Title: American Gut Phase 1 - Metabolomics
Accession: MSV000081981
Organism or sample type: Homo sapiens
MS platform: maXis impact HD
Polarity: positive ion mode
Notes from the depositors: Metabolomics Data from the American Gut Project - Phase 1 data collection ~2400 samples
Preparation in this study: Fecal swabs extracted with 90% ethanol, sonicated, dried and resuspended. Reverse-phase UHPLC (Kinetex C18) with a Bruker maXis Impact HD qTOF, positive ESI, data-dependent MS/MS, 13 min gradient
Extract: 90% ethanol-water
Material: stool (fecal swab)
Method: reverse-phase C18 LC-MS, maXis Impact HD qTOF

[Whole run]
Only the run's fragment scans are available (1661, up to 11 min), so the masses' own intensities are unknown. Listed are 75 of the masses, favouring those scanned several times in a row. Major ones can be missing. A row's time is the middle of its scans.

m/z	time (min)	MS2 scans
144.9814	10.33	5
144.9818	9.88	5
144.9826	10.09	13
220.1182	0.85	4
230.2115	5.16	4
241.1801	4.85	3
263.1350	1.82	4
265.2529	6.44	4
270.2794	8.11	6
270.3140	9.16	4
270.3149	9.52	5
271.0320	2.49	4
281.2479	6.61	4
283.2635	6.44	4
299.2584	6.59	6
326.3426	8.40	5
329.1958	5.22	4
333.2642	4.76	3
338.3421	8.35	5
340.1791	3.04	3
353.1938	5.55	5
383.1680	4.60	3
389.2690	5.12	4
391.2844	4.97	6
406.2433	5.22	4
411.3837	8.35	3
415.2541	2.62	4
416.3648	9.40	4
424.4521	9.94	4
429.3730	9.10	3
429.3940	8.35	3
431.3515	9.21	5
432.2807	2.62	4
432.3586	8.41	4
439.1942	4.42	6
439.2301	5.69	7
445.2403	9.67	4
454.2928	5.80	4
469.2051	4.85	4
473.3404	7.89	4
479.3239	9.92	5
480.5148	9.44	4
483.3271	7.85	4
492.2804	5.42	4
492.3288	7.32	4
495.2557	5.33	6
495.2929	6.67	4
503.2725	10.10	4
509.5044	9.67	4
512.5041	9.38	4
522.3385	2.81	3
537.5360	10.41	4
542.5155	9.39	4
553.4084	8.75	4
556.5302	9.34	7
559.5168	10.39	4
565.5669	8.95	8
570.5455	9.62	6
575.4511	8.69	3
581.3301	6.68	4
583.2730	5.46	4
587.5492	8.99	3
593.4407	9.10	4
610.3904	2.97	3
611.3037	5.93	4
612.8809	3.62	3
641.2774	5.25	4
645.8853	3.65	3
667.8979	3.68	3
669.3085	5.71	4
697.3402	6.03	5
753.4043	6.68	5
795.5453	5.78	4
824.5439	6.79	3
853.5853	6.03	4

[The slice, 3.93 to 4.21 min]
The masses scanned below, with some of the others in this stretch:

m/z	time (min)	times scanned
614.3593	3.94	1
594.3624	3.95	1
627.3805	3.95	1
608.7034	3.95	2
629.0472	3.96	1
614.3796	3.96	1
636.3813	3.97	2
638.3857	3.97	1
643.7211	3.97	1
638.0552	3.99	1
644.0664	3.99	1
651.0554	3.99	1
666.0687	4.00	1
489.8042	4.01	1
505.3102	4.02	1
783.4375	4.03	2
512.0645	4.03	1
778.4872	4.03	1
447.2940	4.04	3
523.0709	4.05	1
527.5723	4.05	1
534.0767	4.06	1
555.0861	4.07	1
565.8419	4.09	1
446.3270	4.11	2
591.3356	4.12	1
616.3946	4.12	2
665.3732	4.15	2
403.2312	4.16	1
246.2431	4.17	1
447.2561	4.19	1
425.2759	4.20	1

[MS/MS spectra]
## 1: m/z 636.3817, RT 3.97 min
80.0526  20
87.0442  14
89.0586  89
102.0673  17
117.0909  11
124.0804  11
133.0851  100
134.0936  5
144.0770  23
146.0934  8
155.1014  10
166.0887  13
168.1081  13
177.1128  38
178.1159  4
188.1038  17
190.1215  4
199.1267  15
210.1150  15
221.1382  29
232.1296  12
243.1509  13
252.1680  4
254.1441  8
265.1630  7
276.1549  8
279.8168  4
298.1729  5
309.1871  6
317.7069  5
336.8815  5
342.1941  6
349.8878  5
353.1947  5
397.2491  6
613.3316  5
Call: Best ion formula, uncertain: C27H58NO15+. The call may need more than this one scan.
Structure candidates for C27H54O15 [M+NH4]+, most likely first: O=C(O)CCOCCOCCOCCOCCOCCOCCOCCOCCOCCOCCOCCOCCO: 7%; COC(=O)COCCOCCOCCOCCOCCOCCOCCOCCOCCOCCOCCOCCO: 7%; not listed: 86%

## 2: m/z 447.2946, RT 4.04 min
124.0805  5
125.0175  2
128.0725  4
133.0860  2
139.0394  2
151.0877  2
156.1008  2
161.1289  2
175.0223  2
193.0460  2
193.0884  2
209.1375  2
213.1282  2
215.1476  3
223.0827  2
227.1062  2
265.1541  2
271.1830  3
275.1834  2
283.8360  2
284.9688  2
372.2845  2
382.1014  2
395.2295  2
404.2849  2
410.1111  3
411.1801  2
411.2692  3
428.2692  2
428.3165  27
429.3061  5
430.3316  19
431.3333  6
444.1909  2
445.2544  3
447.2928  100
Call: Fragments with one fitting formula: 139.0394 C7H7O3+, 133.0860 C6H13O3+. No confident formula. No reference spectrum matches.

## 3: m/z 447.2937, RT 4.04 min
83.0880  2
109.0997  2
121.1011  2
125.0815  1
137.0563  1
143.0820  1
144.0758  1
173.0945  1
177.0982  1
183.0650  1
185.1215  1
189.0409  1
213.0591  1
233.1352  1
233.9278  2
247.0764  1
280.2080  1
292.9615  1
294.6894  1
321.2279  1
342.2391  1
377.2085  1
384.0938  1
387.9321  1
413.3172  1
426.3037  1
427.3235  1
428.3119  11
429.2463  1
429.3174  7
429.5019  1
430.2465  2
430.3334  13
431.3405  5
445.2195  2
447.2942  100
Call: Best ion formula, uncertain: C21H44NaO8+. Another ion of the same compound would help confirm this.

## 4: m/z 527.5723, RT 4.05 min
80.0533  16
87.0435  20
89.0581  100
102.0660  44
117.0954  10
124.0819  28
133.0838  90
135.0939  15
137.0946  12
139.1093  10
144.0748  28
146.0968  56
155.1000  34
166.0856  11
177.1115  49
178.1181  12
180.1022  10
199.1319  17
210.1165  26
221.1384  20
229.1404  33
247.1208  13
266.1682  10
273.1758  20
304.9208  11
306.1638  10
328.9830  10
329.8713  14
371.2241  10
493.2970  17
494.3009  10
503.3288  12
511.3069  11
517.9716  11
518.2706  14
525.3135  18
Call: Fragments with one fitting formula: 146.0968 C10H12N+, 87.0435 C4H7O2+. No confident formula. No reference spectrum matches.

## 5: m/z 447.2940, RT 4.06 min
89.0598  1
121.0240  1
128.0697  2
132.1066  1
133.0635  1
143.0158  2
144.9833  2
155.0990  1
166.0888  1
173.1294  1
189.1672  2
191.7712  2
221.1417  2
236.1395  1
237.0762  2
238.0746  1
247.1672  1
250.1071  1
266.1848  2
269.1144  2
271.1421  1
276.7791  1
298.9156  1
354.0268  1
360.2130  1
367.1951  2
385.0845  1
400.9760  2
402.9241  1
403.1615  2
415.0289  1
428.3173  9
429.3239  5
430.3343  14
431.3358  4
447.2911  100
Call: Best ion formula, uncertain: C21H44NaO8+. Another ion of the same compound would help confirm this.

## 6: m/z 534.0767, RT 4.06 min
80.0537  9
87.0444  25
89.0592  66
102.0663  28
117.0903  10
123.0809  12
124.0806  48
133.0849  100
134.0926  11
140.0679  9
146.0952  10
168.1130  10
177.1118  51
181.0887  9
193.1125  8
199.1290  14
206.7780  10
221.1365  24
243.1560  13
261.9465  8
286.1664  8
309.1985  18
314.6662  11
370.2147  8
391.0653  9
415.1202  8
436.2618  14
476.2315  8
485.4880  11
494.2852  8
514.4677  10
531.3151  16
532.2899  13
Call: Fragments with one fitting formula: 123.0809 C8H11O+, 89.0592 C4H9O2+, 87.0444 C4H7O2+. No confident formula. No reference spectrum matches.

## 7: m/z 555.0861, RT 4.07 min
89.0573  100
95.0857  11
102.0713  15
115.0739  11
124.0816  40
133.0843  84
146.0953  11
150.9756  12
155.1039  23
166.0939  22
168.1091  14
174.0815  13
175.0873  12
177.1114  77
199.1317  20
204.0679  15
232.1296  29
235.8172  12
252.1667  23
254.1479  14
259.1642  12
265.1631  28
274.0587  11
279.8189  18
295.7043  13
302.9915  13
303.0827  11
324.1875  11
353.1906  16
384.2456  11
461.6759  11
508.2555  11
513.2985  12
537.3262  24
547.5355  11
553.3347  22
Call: Fragments with one fitting formula: 146.0953 C10H12N+, 95.0857 C7H11+. No confident formula. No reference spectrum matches.

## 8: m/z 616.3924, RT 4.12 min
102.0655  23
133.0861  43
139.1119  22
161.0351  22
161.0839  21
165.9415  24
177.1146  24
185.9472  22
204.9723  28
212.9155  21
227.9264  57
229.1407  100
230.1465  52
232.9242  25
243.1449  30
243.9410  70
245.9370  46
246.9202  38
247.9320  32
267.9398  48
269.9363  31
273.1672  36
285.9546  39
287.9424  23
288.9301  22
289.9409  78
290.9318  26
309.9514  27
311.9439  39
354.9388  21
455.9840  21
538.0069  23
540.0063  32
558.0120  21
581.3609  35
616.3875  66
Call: Best ion formula, uncertain: C28H58NO13+. This scan alone may not settle the call. Much of the strong signal is not assigned to this ion.

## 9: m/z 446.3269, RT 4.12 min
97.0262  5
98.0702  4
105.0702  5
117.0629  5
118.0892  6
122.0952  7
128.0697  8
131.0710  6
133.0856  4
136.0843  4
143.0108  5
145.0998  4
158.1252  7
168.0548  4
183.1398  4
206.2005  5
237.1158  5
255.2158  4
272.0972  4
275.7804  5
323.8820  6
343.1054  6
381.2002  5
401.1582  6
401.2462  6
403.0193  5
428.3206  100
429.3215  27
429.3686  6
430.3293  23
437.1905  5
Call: Assigned ions: 128.0697 C6H10NO2+, 122.0952 C8H12N+, 105.0702 C8H9+. Ion formula C27H44NO4+; adduct and structure open.

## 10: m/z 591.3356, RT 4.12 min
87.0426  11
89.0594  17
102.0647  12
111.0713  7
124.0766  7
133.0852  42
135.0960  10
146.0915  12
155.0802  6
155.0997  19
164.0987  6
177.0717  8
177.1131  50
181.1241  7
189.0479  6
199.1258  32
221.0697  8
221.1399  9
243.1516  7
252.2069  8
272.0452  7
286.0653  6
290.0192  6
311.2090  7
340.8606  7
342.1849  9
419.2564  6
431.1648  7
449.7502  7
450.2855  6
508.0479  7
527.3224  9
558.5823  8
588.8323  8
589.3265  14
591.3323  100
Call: Fragments with one fitting formula: 146.0915 C5H12N3O2+, 89.0594 C4H9O2+. No confident formula. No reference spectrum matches.

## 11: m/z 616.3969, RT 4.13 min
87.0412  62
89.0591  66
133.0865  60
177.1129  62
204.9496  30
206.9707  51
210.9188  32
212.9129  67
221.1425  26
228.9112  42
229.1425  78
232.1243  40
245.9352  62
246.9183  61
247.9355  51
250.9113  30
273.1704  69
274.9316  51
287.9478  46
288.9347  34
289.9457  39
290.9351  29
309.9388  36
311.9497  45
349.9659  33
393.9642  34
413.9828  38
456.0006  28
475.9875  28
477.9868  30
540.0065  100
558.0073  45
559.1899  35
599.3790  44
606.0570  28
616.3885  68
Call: Fragments with one fitting formula: 133.0865 C6H13O3+, 89.0591 C4H9O2+. No confident formula. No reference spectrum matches.

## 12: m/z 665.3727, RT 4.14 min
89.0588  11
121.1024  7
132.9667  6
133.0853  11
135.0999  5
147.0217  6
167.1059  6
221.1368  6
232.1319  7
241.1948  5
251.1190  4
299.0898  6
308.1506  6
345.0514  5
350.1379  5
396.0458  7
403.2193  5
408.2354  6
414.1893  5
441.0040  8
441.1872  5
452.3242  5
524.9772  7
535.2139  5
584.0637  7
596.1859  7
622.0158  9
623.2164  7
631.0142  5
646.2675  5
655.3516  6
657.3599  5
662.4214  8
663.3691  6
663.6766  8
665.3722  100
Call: Assigned ions: 299.0898 C17H15O5+, 241.1948 C18H25+, 221.1368 C10H21O5+, 167.1059 C10H15O2+, 133.0853 C6H13O3+, 89.0588 C4H9O2+. Best ion formula, uncertain: C32H57O14+.

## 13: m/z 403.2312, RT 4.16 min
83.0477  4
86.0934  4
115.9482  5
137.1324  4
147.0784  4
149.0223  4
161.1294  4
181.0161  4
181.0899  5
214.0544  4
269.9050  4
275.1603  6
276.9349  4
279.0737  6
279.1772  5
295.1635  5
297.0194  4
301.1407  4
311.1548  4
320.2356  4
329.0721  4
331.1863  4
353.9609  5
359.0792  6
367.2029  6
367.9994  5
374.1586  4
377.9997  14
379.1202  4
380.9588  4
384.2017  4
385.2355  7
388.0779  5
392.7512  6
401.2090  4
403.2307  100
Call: Best ion formula, uncertain: C24H35O3S+. This scan alone may not settle the call.

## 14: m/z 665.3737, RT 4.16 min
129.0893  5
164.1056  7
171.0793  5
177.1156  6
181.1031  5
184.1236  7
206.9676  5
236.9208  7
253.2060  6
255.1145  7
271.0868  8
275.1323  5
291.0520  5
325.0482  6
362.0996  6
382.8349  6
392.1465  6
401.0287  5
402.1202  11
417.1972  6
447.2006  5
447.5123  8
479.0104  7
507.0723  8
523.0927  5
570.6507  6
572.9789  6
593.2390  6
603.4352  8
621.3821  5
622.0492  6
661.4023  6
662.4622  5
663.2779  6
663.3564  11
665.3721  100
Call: Mass differences fit CO2 to 621.3821. Best ion formula, uncertain: C30H58NaO14+. Another ion of the same compound would help confirm this.

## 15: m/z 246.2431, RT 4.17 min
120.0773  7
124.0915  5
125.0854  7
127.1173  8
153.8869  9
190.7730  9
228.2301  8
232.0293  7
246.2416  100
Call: Best ion formula, uncertain: C14H32NO2+.

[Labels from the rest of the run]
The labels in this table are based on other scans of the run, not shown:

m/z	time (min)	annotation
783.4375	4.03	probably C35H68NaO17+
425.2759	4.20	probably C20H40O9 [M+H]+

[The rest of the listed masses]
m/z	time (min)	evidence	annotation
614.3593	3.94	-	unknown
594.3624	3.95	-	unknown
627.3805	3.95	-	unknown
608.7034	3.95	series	probably an ethoxylated polymer, one of a series with steps of C2H4O
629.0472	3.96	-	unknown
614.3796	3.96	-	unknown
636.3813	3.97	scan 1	tentatively C27H58NO15+
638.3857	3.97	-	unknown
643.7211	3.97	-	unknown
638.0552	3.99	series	probably an ethoxylated polymer, one of a series with steps of C2H4O
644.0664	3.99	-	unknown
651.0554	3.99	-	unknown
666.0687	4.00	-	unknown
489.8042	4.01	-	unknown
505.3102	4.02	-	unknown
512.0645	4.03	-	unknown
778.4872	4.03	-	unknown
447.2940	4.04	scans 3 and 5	tentatively C21H44NaO8+
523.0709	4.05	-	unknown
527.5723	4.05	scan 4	unknown
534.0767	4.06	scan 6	unknown
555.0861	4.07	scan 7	unknown
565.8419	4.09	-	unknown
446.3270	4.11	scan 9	probably C27H44NO4+
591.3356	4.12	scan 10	unknown
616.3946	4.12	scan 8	tentatively C28H58NO13+ (the spectrum may be mixed)
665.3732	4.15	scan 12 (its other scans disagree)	tentatively C32H57O14+
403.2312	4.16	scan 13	tentatively C24H35O3S+
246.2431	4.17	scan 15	tentatively C14H32NO2+
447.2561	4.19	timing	probably [M+Na]+ of the molecule that gives 425.2759 (C20H40O9)

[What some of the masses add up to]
- At 4.20 min, 2 masses probably come from one molecule, C20H40O9: 425.2759 [M+H]+ and 447.2561 [M+Na]+.